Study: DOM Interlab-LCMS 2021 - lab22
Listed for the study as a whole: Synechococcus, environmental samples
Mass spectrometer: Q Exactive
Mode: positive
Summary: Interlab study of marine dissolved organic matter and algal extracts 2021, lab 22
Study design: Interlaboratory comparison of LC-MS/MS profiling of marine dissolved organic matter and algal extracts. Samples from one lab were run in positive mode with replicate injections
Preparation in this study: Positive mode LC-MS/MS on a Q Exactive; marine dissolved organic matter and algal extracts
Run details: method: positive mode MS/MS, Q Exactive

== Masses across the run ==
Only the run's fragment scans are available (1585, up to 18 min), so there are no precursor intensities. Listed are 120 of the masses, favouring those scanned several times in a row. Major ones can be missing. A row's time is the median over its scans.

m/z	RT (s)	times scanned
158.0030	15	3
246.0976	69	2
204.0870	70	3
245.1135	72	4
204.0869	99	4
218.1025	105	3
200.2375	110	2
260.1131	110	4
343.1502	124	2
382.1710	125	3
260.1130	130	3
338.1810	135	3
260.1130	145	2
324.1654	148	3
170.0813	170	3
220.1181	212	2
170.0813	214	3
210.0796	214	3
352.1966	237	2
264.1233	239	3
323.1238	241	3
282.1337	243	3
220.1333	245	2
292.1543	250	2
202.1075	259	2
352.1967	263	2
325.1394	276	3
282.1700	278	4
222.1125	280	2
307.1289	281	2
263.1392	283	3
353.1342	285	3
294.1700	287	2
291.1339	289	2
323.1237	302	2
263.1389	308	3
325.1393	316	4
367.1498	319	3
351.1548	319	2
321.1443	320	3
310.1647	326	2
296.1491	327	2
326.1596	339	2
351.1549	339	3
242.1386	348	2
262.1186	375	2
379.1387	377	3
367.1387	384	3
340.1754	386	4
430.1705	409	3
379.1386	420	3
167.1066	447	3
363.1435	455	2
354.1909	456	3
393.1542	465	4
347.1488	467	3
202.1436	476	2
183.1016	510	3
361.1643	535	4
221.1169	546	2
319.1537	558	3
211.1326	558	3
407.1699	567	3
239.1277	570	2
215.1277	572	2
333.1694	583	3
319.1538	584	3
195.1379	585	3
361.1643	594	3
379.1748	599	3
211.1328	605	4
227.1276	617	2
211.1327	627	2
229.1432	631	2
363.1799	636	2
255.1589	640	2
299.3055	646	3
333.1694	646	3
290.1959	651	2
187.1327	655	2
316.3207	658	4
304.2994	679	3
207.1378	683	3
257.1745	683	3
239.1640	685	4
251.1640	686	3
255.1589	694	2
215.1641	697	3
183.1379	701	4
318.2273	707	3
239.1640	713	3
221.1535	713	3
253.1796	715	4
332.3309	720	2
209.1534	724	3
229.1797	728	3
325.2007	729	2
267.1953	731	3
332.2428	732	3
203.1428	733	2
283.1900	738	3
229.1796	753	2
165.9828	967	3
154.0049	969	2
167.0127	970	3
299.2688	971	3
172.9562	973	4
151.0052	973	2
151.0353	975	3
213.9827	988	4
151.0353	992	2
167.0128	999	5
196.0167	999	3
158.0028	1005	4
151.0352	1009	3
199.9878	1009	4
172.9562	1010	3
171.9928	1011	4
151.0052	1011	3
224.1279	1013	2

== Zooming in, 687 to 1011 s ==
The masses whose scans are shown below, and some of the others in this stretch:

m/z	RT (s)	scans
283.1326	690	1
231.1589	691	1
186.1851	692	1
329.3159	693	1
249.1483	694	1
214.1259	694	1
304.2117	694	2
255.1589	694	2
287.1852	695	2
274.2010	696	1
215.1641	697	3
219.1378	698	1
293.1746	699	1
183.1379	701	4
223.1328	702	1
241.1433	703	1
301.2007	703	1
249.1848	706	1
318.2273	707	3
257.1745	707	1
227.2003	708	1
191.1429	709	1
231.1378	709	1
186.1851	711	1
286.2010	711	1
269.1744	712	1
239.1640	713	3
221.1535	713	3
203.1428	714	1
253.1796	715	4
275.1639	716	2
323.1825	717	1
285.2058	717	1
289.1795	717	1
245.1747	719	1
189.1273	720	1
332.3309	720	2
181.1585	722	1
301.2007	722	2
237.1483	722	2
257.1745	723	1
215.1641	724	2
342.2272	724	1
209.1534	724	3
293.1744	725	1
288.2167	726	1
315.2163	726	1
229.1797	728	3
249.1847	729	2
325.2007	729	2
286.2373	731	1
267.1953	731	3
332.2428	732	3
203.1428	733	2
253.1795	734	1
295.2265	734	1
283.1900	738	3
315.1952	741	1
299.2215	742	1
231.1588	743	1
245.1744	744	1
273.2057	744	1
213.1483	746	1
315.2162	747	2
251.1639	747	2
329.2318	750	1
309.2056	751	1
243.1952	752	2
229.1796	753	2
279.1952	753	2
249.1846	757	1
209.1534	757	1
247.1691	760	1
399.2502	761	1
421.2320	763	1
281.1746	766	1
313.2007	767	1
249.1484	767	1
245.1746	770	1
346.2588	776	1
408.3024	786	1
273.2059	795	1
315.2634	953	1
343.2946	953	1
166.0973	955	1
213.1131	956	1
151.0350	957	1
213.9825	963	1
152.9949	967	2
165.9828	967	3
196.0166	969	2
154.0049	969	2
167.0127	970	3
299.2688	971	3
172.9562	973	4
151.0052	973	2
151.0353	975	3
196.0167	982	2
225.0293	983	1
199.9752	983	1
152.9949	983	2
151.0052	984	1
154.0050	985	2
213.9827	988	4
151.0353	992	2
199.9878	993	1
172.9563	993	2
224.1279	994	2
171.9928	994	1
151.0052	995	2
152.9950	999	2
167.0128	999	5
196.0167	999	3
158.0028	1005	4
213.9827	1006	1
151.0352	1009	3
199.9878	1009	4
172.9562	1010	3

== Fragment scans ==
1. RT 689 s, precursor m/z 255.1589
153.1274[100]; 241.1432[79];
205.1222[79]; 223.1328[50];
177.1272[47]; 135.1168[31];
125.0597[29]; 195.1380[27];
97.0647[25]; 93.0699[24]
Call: Ion formula C14H23O4+; adduct and structure open.
Fragment ions:
  241.1432 C13H21O4+ loss of CH2
  223.1328 C13H19O3+ loss of CH4O
  205.1222 C13H17O2+
  195.1380 C12H19O2+ loss of C2H4O2
  177.1272 C12H17O+ loss of C2H6O3
  153.1274 C10H17O+
  135.1168 C10H15+
  125.0597 C7H9O2+
  97.0647 C6H9O+
  93.0699 C7H9+

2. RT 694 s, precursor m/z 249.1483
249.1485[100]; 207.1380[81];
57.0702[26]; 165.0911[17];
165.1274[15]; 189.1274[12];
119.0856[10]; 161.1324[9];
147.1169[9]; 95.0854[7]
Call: Ion formula C15H21O3+; adduct and structure open.
Fragment ions:
  249.1485 C15H21O3+ (precursor)
  207.1380 C13H19O2+ loss of C2H2O
  189.1274 C13H17O+ loss of C2H4O2
  165.1274 C11H17O+ loss of C4H4O2
  165.0911 C10H13O2+ loss of C5H8O
  161.1324 C12H17+ loss of C3H4O3
  147.1169 C11H15+
  119.0856 C9H11+
  95.0854 C7H11+
  57.0702 C4H9+

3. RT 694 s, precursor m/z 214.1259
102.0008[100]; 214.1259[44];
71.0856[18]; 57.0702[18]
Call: Octhilinone, CCCCCCCCn1sccc1=O; C11H19NOS, [M+H]+. No standard was run.
Fragment ions:
  214.1259 C11H20NOS+ (precursor)
  102.0008 C3H4NOS+
  71.0856 C5H11+ (piece *CCCCC)
  57.0702 C4H9+ (piece *CCCC)
Chance of each structure for C11H19NOS [M+H]+:
  Octhilinone, CCCCCCCCn1sccc1=O: 97%
  other: 3%

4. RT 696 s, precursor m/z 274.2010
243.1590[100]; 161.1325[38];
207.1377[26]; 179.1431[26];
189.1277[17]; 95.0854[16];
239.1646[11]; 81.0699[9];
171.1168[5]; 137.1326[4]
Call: Ion formula C14H28NO4+; adduct and structure open.
Fragment ions:
  243.1590 C13H23O4+ loss of CH5N
  239.1646 C14H23O3+ loss of H2O + NH3
  207.1377 C13H19O2+
  189.1277 C13H17O+
  179.1431 C12H19O+
  171.1168 C13H15+
  161.1325 C12H17+
  137.1326 C10H17+
  95.0854 C7H11+
  81.0699 C6H9+

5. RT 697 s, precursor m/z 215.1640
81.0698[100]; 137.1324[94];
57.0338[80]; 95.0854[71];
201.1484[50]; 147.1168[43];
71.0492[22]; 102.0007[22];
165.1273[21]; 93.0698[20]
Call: C12H23O3+; most likely C12H22O3 as [M+H]+. No structure assigned.
Fragment ions:
  201.1484 C11H21O3+ loss of CH2
  165.1273 C11H17O+
  147.1168 C11H15+
  137.1324 C10H17+ loss of C2H6O3
  95.0854 C7H11+
  93.0698 C7H9+
  81.0698 C6H9+
  71.0492 C4H7O+
  57.0338 C3H5O+

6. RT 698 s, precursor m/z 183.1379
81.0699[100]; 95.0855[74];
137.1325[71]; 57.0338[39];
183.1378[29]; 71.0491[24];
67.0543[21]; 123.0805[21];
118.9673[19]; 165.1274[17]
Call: C11H19O2+; most likely C11H18O2 as [M+H]+. No structure assigned.
Fragment ions:
  183.1378 C11H19O2+ (precursor)
  165.1274 C11H17O+ loss of H2O
  137.1325 C10H17+ loss of CH2O2
  123.0805 C8H11O+ loss of C3H8O
  95.0855 C7H11+ loss of C4H8O2
  81.0699 C6H9+
  71.0491 C4H7O+
  67.0543 C5H7+
  57.0338 C3H5O+

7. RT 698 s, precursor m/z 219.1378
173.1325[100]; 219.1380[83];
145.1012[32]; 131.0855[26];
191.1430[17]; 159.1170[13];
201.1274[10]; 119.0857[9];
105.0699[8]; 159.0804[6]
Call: Ion formula C14H19O2+; adduct and structure open.
Fragment ions:
  219.1380 C14H19O2+ (precursor)
  201.1274 C14H17O+ loss of H2O
  191.1430 C13H19O+ loss of CO
  173.1325 C13H17+ loss of CH2O2
  159.1170 C12H15+ loss of C2H4O2
  159.0804 C11H11O+ loss of C3H8O
  145.1012 C11H13+ loss of C3H6O2
  131.0855 C10H11+ loss of C4H8O2
  119.0857 C9H11+
  105.0699 C8H9+

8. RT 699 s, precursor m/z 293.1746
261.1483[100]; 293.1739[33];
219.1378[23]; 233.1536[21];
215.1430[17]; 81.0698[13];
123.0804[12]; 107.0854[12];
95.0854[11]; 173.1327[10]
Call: Ion formula C17H25O4+; adduct and structure open.
Fragment ions:
  293.1739 C17H25O4+ (precursor)
  261.1483 C16H21O3+ loss of CH4O
  233.1536 C15H21O2+ loss of C2H4O2
  219.1378 C14H19O2+ loss of C3H6O2
  215.1430 C15H19O+ loss of C2H6O3
  173.1327 C13H17+
  123.0804 C8H11O+
  107.0854 C8H11+
  95.0854 C7H11+
  81.0698 C6H9+

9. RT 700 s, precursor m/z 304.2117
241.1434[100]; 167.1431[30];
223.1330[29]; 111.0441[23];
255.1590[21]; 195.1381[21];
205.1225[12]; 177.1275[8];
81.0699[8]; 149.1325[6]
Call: C15H30NO5+; most likely C15H26O5 as [M+NH4]+. No structure assigned.
Fragment ions:
  255.1590 C14H23O4+
  241.1434 C13H21O4+
  223.1330 C13H19O3+
  205.1225 C13H17O2+
  195.1381 C12H19O2+
  177.1275 C12H17O+
  167.1431 C11H19O+
  149.1325 C11H17+
  111.0441 C6H7O2+
  81.0699 C6H9+

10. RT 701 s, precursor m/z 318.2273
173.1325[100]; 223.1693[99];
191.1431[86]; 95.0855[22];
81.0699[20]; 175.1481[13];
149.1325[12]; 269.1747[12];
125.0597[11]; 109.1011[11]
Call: Ion formula C16H32NO5+; adduct and structure open.
Fragment ions:
  269.1747 C15H25O4+
  223.1693 C14H23O2+
  191.1431 C13H19O+
  175.1481 C13H19+
  173.1325 C13H17+
  149.1325 C11H17+
  125.0597 C7H9O2+
  109.1011 C8H13+
  95.0855 C7H11+
  81.0699 C6H9+

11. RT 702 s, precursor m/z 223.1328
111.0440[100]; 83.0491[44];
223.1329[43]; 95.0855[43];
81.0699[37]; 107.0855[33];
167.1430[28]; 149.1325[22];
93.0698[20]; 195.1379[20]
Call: Ion formula C13H19O3+; adduct and structure open. May be an in-source fragment.
Fragment ions:
  223.1329 C13H19O3+ (precursor)
  195.1379 C12H19O2+ loss of CO
  167.1430 C11H19O+ loss of C2O2
  149.1325 C11H17+ loss of C2H2O3
  111.0440 C6H7O2+
  107.0855 C8H11+
  95.0855 C7H11+
  93.0698 C7H9+
  83.0491 C5H7O+
  81.0699 C6H9+

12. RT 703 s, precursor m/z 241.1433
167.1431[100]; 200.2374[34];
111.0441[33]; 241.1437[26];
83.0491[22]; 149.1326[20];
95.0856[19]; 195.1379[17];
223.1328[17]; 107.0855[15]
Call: Ion formula C13H21O4+; adduct and structure open. May be an in-source fragment.
Fragment ions:
  241.1437 C13H21O4+ (precursor)
  223.1328 C13H19O3+ loss of H2O
  195.1379 C12H19O2+ loss of CH2O2
  167.1431 C11H19O+ loss of C2H2O3
  149.1326 C11H17+ loss of C2H4O4
  111.0441 C6H7O2+
  107.0855 C8H11+
  95.0856 C7H11+
  83.0491 C5H7O+

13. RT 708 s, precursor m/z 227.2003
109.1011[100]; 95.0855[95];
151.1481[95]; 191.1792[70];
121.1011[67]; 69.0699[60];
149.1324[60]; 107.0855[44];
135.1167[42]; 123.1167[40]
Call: C14H27O2+; most likely C14H26O2 as [M+H]+. No structure assigned.
Fragment ions:
  191.1792 C14H23+ loss of 2 H2O
  151.1481 C11H19+ loss of C3H8O2
  149.1324 C11H17+
  123.1167 C9H15+
  121.1011 C9H13+
  109.1011 C8H13+
  107.0855 C8H11+
  95.0855 C7H11+
  69.0699 C5H9+

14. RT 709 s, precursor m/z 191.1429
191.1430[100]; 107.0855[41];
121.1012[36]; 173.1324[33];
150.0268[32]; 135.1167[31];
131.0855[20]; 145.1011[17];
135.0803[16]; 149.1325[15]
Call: Ion formula C13H19O+; adduct and structure open.
Fragment ions:
  191.1430 C13H19O+ (precursor)
  173.1324 C13H17+ loss of H2O
  149.1325 C11H17+ loss of C2H2O
  145.1011 C11H13+ loss of C2H6O
  135.1167 C10H15+ loss of C3H4O
  135.0803 C9H11O+ loss of C4H8
  131.0855 C10H11+ loss of C3H8O
  121.1012 C9H13+ loss of C4H6O
  107.0855 C8H11+ loss of C5H8O

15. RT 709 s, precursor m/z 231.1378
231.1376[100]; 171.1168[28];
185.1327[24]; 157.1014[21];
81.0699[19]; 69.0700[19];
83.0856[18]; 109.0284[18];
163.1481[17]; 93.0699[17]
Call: Ion formula C15H19O2+; adduct and structure open.
Fragment ions:
  231.1376 C15H19O2+ (precursor)
  185.1327 C14H17+ loss of CH2O2
  171.1168 C13H15+ loss of C2H4O2
  157.1014 C12H13+ loss of C3H6O2
  109.0284 C6H5O2+
  93.0699 C7H9+
  83.0856 C6H11+
  81.0699 C6H9+
  69.0700 C5H9+

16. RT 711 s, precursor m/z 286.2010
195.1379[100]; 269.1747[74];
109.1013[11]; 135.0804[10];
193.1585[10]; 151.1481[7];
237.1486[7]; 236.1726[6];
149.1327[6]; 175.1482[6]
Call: Ion formula C15H28NO4+; adduct and structure open.
Fragment ions:
  269.1747 C15H25O4+ loss of NH3
  237.1486 C14H21O3+
  195.1379 C12H19O2+ loss of C3H9NO2
  193.1585 C13H21O+ loss of C2H7NO3
  175.1482 C13H19+
  151.1481 C11H19+
  149.1327 C11H17+
  135.0804 C9H11O+
  109.1013 C8H13+

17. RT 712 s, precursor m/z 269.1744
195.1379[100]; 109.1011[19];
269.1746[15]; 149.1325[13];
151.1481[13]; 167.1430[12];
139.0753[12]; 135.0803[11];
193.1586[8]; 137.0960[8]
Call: Ion formula C15H25O4+; adduct and structure open. May be an in-source fragment.
Fragment ions:
  269.1746 C15H25O4+ (precursor)
  195.1379 C12H19O2+ loss of C3H6O2
  193.1586 C13H21O+ loss of C2H4O3
  167.1430 C11H19O+
  151.1481 C11H19+
  149.1325 C11H17+
  139.0753 C8H11O2+
  137.0960 C9H13O+
  135.0803 C9H11O+
  109.1011 C8H13+

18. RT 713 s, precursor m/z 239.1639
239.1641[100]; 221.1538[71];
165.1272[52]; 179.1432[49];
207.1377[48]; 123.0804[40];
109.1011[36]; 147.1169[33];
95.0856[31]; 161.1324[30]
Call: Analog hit: Methyl jasmonate | CCC=CCC1C(=O)CCC1CC(=O)OC | [M+H]+ | delta +14.0157 | +CH2. That gives C14H22O3 ([M+H]+). The scaffold is a hypothesis.
Fragment ions:
  239.1641 C14H23O3+ (precursor)
  221.1538 C14H21O2+ loss of H2O
  207.1377 C13H19O2+ loss of CH4O
  179.1432 C12H19O+ loss of C2H4O2
  165.1272 C11H17O+ loss of C3H6O2
  161.1324 C12H17+ loss of C2H6O3
  147.1169 C11H15+ loss of C3H8O3
  123.0804 C8H11O+
  109.1011 C8H13+
  95.0856 C7H11+

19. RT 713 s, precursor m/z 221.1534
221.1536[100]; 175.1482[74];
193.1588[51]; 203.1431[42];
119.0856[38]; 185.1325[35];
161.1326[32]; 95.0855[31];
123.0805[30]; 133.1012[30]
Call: Appears at about the same time as scan 18, and together they fit one molecule, C14H22O3, as [M+H]+ there and [M+H-H2O]+ here. That would make the ion C14H21O2+.
Fragment ions:
  221.1536 C14H21O2+ (precursor)
  203.1431 C14H19O+ loss of H2O
  193.1588 C13H21O+ loss of CO
  185.1325 C14H17+ loss of 2 H2O
  175.1482 C13H19+ loss of CH2O2
  161.1326 C12H17+ loss of C2H4O2
  133.1012 C10H13+ loss of C4H8O2
  123.0805 C8H11O+ loss of C6H10O
  119.0856 C9H11+
  95.0855 C7H11+

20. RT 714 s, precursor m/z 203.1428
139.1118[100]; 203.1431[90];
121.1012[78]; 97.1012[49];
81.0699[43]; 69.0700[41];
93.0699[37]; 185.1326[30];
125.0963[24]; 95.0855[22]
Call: Comes out with scan 18, and together they fit one molecule, C14H22O3, as [M+H]+ there and [M+H-2H2O]+ here. So this ion is probably C14H19O+.
Fragment ions:
  203.1431 C14H19O+ (precursor)
  185.1326 C14H17+ loss of H2O
  139.1118 C9H15O+ loss of C5H4
  125.0963 C8H13O+ loss of C6H6
  121.1012 C9H13+ loss of C5H6O
  97.1012 C7H13+
  95.0855 C7H11+
  93.0699 C7H9+
  81.0699 C6H9+
  69.0700 C5H9+

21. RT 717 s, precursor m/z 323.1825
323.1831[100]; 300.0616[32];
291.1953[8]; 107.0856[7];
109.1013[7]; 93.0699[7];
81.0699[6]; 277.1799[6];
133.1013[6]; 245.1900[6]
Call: Ion formula C16H28NaO5+; adduct and structure open. This ion alone may not settle the call.

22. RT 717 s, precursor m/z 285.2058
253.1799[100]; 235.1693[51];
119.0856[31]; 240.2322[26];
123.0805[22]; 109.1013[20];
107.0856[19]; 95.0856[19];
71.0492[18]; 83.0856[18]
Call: C16H29O4+; most likely C16H28O4 as [M+H]+. No structure assigned.
Fragment ions:
  253.1799 C15H25O3+ loss of CH4O
  235.1693 C15H23O2+
  123.0805 C8H11O+
  119.0856 C9H11+
  109.1013 C8H13+
  107.0856 C8H11+
  95.0856 C7H11+
  83.0856 C6H11+
  71.0492 C4H7O+

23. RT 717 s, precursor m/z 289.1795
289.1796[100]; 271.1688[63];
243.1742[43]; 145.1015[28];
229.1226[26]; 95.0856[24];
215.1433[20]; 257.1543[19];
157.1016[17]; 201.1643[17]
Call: Ion formula C18H25O3+; adduct and structure open.
Fragment ions:
  289.1796 C18H25O3+ (precursor)
  271.1688 C18H23O2+ loss of H2O
  257.1543 C17H21O2+ loss of CH4O
  243.1742 C17H23O+ loss of CH2O2
  229.1226 C15H17O2+ loss of C3H8O
  215.1433 C15H19O+ loss of C3H6O2
  201.1643 C15H21+ loss of C3H4O3
  157.1016 C12H13+
  145.1015 C11H13+
  95.0856 C7H11+

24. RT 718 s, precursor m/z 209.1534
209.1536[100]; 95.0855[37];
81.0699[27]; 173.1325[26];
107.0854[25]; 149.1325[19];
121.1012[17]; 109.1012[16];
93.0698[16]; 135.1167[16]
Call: Ion formula C13H21O2+; adduct and structure open.
Fragment ions:
  209.1536 C13H21O2+ (precursor)
  173.1325 C13H17+ loss of 2 H2O
  149.1325 C11H17+ loss of C2H4O2
  135.1167 C10H15+ loss of C3H6O2
  121.1012 C9H13+ loss of C4H8O2
  109.1012 C8H13+
  107.0854 C8H11+
  95.0855 C7H11+
  93.0698 C7H9+
  81.0699 C6H9+

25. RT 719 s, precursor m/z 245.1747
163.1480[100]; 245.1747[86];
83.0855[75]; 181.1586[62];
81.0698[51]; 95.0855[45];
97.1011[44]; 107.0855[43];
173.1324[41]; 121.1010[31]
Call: Neutral formula C13H24O4 ([M+H]+); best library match Brassylic acid, SMILES O=C(O)CCCCCCCCCCCC(=O)O. Chain isomers are possible.
Fragment ions:
  245.1747 C13H25O4+ (precursor)
  181.1586 C12H21O+ loss of CH2O2 + H2O
  173.1324 C13H17+
  163.1480 C12H19+
  121.1010 C9H13+
  107.0855 C8H11+
  97.1011 C7H13+
  95.0855 C7H11+
  83.0855 C6H11+
  81.0698 C6H9+

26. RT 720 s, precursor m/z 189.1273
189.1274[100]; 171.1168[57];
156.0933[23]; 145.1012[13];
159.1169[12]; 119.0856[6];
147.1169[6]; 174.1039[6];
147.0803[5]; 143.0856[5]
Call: Ion formula C13H17O+; adduct and structure open.
Fragment ions:
  189.1274 C13H17O+ (precursor)
  171.1168 C13H15+ loss of H2O
  159.1169 C12H15+ loss of CH2O
  156.0933 C12H12+•
  147.1169 C11H15+ loss of C2H2O
  147.0803 C10H11O+ loss of C3H6
  145.1012 C11H13+ loss of C2H4O
  143.0856 C11H11+ loss of C2H6O
  119.0856 C9H11+ loss of C4H6O

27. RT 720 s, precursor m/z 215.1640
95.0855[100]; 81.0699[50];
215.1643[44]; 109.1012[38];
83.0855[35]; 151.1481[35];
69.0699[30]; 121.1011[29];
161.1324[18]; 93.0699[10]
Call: Level 3: related to the [M+H-H2O]+ ion of Dodecanedioic acid, O=C(O)CCCCCCCCCCC(=O)O, with +H2 (+2.0157 Da). Ion formula C12H23O3+. Reads as two more hydrogens (a reduced form). The link is tentative.
Fragment ions:
  215.1643 C12H23O3+ (precursor)
  161.1324 C12H17+ loss of 3 H2O
  151.1481 C11H19+ loss of CH2O2 + H2O
  121.1011 C9H13+
  109.1012 C8H13+
  95.0855 C7H11+
  93.0699 C7H9+
  83.0855 C6H11+
  81.0699 C6H9+
  69.0699 C5H9+

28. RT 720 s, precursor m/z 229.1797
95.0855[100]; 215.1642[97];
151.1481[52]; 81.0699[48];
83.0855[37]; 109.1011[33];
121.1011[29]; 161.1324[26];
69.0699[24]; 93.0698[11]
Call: C13H25O3+; most likely C13H24O3 as [M+H]+. No structure assigned.
Fragment ions:
  215.1642 C12H23O3+ loss of CH2
  161.1324 C12H17+
  151.1481 C11H19+ loss of C2H6O3
  121.1011 C9H13+
  109.1011 C8H13+
  95.0855 C7H11+
  93.0698 C7H9+
  83.0855 C6H11+
  81.0699 C6H9+
  69.0699 C5H9+

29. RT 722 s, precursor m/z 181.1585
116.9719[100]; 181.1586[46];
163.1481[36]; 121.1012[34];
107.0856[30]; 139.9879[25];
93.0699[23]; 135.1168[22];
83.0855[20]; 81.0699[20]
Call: Ion formula C12H21O+; adduct and structure open.
Fragment ions:
  181.1586 C12H21O+ (precursor)
  163.1481 C12H19+ loss of H2O
  135.1168 C10H15+ loss of C2H6O
  121.1012 C9H13+ loss of C3H8O
  107.0856 C8H11+ loss of C4H10O
  93.0699 C7H9+ loss of C5H12O
  83.0855 C6H11+ loss of C6H10O
  81.0699 C6H9+

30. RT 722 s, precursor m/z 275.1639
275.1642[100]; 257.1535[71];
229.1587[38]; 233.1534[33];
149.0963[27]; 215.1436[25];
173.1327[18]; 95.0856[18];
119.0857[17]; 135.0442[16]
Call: Ion formula C17H23O3+; adduct and structure open.
Fragment ions:
  275.1642 C17H23O3+ (precursor)
  257.1535 C17H21O2+ loss of H2O
  233.1534 C15H21O2+ loss of C2H2O
  229.1587 C16H21O+ loss of CH2O2
  215.1436 C15H19O+ loss of C2H4O2
  173.1327 C13H17+
  149.0963 C10H13O+
  135.0442 C8H7O2+
  119.0857 C9H11+
  95.0856 C7H11+

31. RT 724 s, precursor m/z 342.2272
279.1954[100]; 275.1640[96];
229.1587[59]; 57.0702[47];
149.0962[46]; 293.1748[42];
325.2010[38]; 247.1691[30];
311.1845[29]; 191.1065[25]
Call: C18H32NO5+; most likely C18H28O5 as [M+NH4]+. No structure assigned.
Fragment ions:
  325.2010 C18H29O5+ loss of NH3
  311.1845 C17H27O5+ loss of CH5N
  293.1748 C17H25O4+
  279.1954 C17H27O3+ loss of CH5NO2
  275.1640 C17H23O3+
  247.1691 C16H23O2+
  229.1587 C16H21O+
  149.0962 C10H13O+
  57.0702 C4H9+

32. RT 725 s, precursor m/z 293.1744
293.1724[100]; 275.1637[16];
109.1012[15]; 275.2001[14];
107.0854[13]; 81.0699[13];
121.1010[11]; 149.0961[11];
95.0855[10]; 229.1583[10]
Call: Neutral losses: H2O to 275.1637, CH2O2 + H2O to 229.1583. By mass alone: 149.0961 C10H13O+, 121.1010 C9H13+, 109.1012 C8H13+, 107.0854 C8H11+, 95.0855 C7H11+, 81.0699 C6H9+. No formula scored well. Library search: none.

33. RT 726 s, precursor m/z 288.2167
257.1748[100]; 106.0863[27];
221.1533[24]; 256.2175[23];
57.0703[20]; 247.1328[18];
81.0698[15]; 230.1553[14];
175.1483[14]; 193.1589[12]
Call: Ion formula C15H30NO4+; adduct and structure open.
Fragment ions:
  257.1748 C14H25O4+ loss of CH5N
  221.1533 C14H21O2+
  193.1589 C13H21O+
  175.1483 C13H19+
  106.0863 C4H12NO2+
  81.0698 C6H9+
  57.0703 C4H9+

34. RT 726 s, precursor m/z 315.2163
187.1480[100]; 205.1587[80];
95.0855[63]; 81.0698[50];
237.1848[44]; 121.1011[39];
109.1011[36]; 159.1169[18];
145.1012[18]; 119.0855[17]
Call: C17H31O5+; most likely C17H30O5 as [M+H]+. No structure assigned.
Fragment ions:
  237.1848 C15H25O2+ loss of C2H6O3
  205.1587 C14H21O+
  187.1480 C14H19+
  159.1169 C12H15+
  145.1012 C11H13+
  121.1011 C9H13+
  119.0855 C9H11+
  109.1011 C8H13+
  95.0855 C7H11+
  81.0698 C6H9+

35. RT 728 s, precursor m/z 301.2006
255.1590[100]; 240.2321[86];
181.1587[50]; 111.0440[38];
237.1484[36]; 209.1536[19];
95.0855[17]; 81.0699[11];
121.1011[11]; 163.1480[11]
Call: C16H29O5+; most likely C16H28O5 as [M+H]+. No structure assigned.
Fragment ions:
  255.1590 C14H23O4+ loss of C2H6O
  237.1484 C14H21O3+
  209.1536 C13H21O2+ loss of C3H8O3
  181.1587 C12H21O+
  163.1480 C12H19+
  121.1011 C9H13+
  111.0440 C6H7O2+
  95.0855 C7H11+
  81.0699 C6H9+

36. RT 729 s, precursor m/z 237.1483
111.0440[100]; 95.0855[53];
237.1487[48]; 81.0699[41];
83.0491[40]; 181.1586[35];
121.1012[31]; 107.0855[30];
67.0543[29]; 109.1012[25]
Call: Ion formula C14H21O3+; adduct and structure open.
Fragment ions:
  237.1487 C14H21O3+ (precursor)
  181.1586 C12H21O+ loss of C2O2
  121.1012 C9H13+
  111.0440 C6H7O2+
  109.1012 C8H13+
  107.0855 C8H11+
  95.0855 C7H11+
  83.0491 C5H7O+
  81.0699 C6H9+
  67.0543 C5H7+

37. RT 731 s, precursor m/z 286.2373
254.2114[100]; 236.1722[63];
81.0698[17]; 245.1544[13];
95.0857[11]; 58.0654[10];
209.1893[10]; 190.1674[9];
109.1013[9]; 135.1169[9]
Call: Ion formula C16H32NO3+; adduct and structure open.
Fragment ions:
  254.2114 C15H28NO2+ loss of CH4O
  209.1893 C14H25O+ loss of C2H7NO2
  135.1169 C10H15+
  109.1013 C8H13+
  95.0857 C7H11+
  81.0698 C6H9+
  58.0654 C3H8N+

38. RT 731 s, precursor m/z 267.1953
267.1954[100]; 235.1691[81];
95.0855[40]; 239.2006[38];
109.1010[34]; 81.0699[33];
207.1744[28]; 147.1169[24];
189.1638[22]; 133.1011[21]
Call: Level 3: related to the [M+H]+ ion of Methyl jasmonate, CCC=CCC1C(=O)CCC1CC(=O)OC, with +C3H6 (+42.0470 Da). Likely C16H26O3, observed as [M+H]+. The formula is firmer than the structure.
Fragment ions:
  267.1954 C16H27O3+ (precursor)
  235.1691 C15H23O2+ loss of CH4O
  207.1744 C14H23O+ loss of C2H4O2
  189.1638 C14H21+ loss of C2H6O3
  147.1169 C11H15+
  133.1011 C10H13+
  109.1010 C8H13+
  95.0855 C7H11+
  81.0699 C6H9+

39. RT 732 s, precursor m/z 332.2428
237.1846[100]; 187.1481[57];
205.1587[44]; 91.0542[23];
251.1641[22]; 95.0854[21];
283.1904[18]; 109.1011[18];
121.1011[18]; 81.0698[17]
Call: Ion formula C17H34NO5+; adduct and structure open.
Fragment ions:
  283.1904 C16H27O4+
  251.1641 C15H23O3+
  237.1846 C15H25O2+
  205.1587 C14H21O+
  187.1481 C14H19+
  121.1011 C9H13+
  109.1011 C8H13+
  95.0854 C7H11+
  91.0542 C7H7+
  81.0698 C6H9+

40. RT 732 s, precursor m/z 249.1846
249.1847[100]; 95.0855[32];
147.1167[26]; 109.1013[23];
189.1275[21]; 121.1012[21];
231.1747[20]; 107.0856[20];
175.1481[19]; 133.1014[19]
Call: Appears at about the same time as scan 38, and the two masses fit one molecule, C16H26O3, as [M+H]+ there and [M+H-H2O]+ here. So this ion is probably C16H25O2+.
Fragment ions:
  249.1847 C16H25O2+ (precursor)
  231.1747 C16H23O+ loss of H2O
  189.1275 C13H17O+ loss of C3H8O
  175.1481 C13H19+ loss of C3H6O2
  147.1167 C11H15+
  133.1014 C10H13+
  121.1012 C9H13+
  109.1013 C8H13+
  107.0856 C8H11+
  95.0855 C7H11+

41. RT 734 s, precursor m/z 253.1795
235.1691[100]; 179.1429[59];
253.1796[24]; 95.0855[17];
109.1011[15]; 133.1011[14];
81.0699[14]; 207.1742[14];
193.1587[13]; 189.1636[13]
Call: C15H25O3+; most likely C15H24O3 as [M+H]+. No structure assigned.
Fragment ions:
  253.1796 C15H25O3+ (precursor)
  235.1691 C15H23O2+ loss of H2O
  207.1742 C14H23O+ loss of CH2O2
  193.1587 C13H21O+ loss of C2H4O2
  189.1636 C14H21+ loss of CH2O2 + H2O
  179.1429 C12H19O+ loss of C3H6O2
  133.1011 C10H13+
  109.1011 C8H13+
  95.0855 C7H11+
  81.0699 C6H9+

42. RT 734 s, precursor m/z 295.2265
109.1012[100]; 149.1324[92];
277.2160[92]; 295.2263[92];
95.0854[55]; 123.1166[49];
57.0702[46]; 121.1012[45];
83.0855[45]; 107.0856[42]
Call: Ion formula C18H31O3+; adduct and structure open.
Fragment ions:
  295.2263 C18H31O3+ (precursor)
  277.2160 C18H29O2+ loss of H2O
  149.1324 C11H17+
  123.1166 C9H15+
  121.1012 C9H13+
  109.1012 C8H13+
  107.0856 C8H11+
  95.0854 C7H11+
  83.0855 C6H11+
  57.0702 C4H9+

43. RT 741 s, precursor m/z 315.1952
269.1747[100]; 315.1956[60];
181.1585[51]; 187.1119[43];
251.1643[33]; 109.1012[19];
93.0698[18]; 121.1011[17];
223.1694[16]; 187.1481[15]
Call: Ion formula C20H27O3+; adduct and structure open.
Fragment ions:
  315.1956 C20H27O3+ (precursor)
  251.1643 C15H23O3+ loss of C5H4
  223.1694 C14H23O2+ loss of C6H4O
  187.1481 C14H19+
  187.1119 C13H15O+
  181.1585 C12H21O+
  121.1011 C9H13+
  109.1012 C8H13+
  93.0698 C7H9+

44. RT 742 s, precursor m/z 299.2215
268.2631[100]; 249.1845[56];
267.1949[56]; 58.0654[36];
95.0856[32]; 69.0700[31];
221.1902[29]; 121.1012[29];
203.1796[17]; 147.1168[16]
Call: Best ion formula, uncertain: C17H31O4+.
Fragment ions:
  267.1949 C16H27O3+ loss of CH4O
  249.1845 C16H25O2+
  221.1902 C15H25O+ loss of C2H6O3
  203.1796 C15H23+
  147.1168 C11H15+
  121.1012 C9H13+
  95.0856 C7H11+
  69.0700 C5H9+

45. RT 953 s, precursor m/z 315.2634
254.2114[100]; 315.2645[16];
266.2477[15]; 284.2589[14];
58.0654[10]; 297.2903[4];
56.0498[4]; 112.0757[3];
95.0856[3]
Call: Formula candidates: C17H35N2O3+ 0.72. Top candidate: [M+H]+ of C17H34N2O3. Under C17H35N2O3+: peaks explained: 254.2114 C15H28NO2+, 58.0654 C3H8N+. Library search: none.

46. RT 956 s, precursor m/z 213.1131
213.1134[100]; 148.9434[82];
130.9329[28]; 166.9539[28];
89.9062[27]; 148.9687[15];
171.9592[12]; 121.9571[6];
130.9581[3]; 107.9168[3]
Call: Reads as inorganic or metal-containing ion. This scan alone may not settle the call.

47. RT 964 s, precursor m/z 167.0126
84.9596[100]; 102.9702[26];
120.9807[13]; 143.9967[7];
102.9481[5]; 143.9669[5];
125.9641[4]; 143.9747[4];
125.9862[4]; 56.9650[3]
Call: Reads as inorganic or metal-containing ion.

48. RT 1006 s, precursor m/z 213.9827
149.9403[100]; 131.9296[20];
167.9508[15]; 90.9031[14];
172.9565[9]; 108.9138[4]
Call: Reads as inorganic or metal-containing ion.

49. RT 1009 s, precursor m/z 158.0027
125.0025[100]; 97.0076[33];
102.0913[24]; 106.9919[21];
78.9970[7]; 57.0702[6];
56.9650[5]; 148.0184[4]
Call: No formula scored well. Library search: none.

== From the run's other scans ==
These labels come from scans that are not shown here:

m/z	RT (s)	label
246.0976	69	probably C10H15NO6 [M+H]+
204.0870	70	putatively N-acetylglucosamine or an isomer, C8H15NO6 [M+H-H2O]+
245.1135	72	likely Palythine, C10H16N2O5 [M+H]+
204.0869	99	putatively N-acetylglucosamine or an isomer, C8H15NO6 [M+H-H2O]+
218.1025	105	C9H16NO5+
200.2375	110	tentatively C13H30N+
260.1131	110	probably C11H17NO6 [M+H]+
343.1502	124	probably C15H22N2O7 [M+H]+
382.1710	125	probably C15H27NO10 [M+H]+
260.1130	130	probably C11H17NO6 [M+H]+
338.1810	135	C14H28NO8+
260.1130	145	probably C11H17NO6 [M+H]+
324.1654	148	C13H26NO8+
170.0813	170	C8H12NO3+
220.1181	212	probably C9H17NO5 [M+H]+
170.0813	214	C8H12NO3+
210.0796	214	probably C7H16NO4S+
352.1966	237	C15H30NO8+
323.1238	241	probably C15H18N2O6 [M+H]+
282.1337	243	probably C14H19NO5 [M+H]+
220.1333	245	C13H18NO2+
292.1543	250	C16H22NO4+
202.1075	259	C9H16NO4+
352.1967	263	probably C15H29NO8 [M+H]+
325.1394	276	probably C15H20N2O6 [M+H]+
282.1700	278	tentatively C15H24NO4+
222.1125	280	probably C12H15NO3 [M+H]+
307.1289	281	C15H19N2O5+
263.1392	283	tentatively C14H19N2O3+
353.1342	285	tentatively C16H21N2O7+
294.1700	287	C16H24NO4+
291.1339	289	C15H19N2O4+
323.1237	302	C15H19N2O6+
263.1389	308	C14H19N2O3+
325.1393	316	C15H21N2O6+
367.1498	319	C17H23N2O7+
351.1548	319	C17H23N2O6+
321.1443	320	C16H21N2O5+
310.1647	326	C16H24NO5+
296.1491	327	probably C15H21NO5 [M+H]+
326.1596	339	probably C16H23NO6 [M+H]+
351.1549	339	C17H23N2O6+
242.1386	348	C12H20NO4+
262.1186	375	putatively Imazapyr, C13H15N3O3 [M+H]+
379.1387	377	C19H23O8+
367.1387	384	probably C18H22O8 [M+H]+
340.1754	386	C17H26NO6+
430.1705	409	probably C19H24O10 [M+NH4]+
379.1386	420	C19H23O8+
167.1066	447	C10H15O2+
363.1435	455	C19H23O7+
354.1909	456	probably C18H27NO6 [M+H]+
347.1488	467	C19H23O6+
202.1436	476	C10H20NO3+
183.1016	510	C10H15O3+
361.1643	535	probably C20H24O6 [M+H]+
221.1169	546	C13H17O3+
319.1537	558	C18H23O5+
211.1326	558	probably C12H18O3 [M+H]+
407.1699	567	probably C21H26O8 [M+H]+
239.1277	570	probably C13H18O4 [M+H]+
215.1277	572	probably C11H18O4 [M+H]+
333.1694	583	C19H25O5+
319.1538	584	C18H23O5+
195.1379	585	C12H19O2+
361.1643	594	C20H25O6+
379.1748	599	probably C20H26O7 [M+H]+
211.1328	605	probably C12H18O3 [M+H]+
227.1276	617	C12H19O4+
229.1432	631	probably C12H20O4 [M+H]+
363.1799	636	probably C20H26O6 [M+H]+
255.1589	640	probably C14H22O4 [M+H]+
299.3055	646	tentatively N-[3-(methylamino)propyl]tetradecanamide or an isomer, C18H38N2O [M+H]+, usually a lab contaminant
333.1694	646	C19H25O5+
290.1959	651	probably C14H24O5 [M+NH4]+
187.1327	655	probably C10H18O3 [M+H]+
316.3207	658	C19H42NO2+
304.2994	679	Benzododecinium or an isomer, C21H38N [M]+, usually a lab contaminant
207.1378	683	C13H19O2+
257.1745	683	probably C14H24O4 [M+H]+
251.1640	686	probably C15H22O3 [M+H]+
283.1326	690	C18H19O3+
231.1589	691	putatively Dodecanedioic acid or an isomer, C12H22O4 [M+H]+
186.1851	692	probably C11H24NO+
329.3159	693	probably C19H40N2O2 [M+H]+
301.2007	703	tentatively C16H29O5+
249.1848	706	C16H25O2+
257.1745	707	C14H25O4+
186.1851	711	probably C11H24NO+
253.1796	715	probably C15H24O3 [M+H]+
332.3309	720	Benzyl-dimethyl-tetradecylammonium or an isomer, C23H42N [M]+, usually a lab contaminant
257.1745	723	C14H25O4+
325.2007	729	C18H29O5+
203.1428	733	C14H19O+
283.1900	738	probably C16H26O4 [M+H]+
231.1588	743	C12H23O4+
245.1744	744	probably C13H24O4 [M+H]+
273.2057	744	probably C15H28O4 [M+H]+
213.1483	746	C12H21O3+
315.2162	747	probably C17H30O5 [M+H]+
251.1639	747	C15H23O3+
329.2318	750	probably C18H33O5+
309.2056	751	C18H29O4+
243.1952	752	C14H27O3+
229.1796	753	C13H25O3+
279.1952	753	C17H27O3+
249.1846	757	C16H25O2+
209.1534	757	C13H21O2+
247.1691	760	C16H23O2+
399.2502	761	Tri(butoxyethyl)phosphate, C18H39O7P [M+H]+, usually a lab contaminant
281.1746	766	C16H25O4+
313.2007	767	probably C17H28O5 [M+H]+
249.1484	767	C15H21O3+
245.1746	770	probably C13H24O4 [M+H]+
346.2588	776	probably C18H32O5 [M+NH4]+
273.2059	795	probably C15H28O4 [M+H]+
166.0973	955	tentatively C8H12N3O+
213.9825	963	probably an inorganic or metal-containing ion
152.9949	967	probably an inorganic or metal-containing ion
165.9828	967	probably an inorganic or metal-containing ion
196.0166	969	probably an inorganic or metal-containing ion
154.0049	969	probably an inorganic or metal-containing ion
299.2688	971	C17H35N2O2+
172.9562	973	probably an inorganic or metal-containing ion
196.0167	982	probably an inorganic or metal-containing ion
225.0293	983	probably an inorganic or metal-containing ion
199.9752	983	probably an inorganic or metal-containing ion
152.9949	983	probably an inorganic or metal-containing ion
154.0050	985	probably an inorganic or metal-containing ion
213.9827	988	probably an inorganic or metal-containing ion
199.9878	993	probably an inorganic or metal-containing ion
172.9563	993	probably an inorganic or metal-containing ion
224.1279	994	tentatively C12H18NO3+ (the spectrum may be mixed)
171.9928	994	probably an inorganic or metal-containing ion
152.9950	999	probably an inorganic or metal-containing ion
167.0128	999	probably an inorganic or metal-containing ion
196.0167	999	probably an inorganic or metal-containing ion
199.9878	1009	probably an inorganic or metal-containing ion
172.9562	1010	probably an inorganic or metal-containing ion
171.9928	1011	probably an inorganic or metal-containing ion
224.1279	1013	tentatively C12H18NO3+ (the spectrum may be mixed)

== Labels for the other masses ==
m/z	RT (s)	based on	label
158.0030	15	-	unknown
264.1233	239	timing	probably [M+H-H2O]+ of the molecule that gives 282.1337 (C14H19NO5)
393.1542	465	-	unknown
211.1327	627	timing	probably [M+H-H2O]+ of the molecule that gives 229.1432 (C12H20O4)
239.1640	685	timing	probably [M+H-H2O]+ of the molecule that gives 257.1745 (C14H24O4)
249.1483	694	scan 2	C15H21O3+
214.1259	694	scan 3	Octhilinone, C11H19NOS [M+H]+, usually a lab contaminant
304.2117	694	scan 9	probably C15H26O5 [M+NH4]+
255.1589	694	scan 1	C14H23O4+
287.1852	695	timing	probably [M+H]+ of the molecule that gives 304.2117 (C15H26O5)
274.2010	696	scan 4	C14H28NO4+
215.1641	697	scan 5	probably C12H22O3 [M+H]+
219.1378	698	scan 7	C14H19O2+
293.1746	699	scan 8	C17H25O4+
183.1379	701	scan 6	probably C11H18O2 [M+H]+
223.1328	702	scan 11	C13H19O3+
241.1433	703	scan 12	C13H21O4+
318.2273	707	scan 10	C16H32NO5+
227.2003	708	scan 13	probably C14H26O2 [M+H]+
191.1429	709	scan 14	C13H19O+
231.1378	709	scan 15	C15H19O2+
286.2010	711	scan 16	C15H28NO4+
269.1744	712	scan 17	C15H25O4+
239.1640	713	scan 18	probably C14H22O3 [M+H]+
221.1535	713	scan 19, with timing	probably [M+H-H2O]+ of the molecule that gives 239.1640 (C14H22O3)
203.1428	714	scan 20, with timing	probably [M+H-2H2O]+ of the molecule that gives 239.1640 (C14H22O3)
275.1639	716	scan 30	C17H23O3+
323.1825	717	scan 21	probably C16H28NaO5+
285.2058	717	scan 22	probably C16H28O4 [M+H]+
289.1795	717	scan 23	C18H25O3+
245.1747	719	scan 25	putatively Brassylic acid or an isomer, C13H24O4 [M+H]+, usually a lab contaminant
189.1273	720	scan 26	C13H17O+
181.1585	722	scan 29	C12H21O+
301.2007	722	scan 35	probably C16H28O5 [M+H]+
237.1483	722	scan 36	C14H21O3+
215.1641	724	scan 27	C12H23O3+
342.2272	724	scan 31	probably C18H28O5 [M+NH4]+
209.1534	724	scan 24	C13H21O2+
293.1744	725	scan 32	unknown
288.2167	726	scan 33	C15H30NO4+
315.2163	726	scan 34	probably C17H30O5 [M+H]+
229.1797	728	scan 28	probably C13H24O3 [M+H]+
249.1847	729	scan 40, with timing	probably [M+H-H2O]+ of the molecule that gives 267.1953 (C16H26O3)
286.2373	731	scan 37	C16H32NO3+
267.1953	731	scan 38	probably C16H26O3 [M+H]+
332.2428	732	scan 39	C17H34NO5+
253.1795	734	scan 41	probably C15H24O3 [M+H]+
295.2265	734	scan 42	C18H31O3+
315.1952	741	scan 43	C20H27O3+
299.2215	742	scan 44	tentatively C17H31O4+
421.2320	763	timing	probably [M+Na]+ of the molecule that gives 399.2502 (Tri(butoxyethyl)phosphate), usually a lab contaminant
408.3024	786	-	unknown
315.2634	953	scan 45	unknown
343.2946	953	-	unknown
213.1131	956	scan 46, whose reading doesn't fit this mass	unknown
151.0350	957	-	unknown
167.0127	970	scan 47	probably an inorganic or metal-containing ion
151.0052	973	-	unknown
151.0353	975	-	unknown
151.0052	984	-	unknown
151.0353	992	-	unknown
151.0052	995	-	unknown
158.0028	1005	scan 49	unknown
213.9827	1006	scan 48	probably an inorganic or metal-containing ion
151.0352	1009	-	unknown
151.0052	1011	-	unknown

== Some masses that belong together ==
- At 243 s, 2 masses probably come from one molecule, C14H19NO5: 282.1337 [M+H]+ and 264.1233 [M+H-H2O]+.
- At 631 s, 2 masses probably come from one molecule, C12H20O4: 229.1432 [M+H]+ and 211.1327 [M+H-H2O]+.
- At 683 s, 2 masses probably come from one molecule, C14H24O4: 257.1745 [M+H]+ and 239.1640 [M+H-H2O]+.
- At 694 s, 2 masses probably come from one molecule, C15H26O5: 304.2117 [M+NH4]+ and 287.1852 [M+H]+.
- At 713 s, 3 masses probably come from one molecule, C14H22O3: 239.1640 [M+H]+, 221.1535 [M+H-H2O]+ and 203.1428 [M+H-2H2O]+.
- At 731 s, 2 masses probably come from one molecule, C16H26O3: 267.1953 [M+H]+ and 249.1847 [M+H-H2O]+.
- At 761 s, 2 masses probably come from one molecule, Tri(butoxyethyl)phosphate (C18H39O7P), usually a lab contaminant: 399.2502 [M+H]+ and 421.2320 [M+Na]+.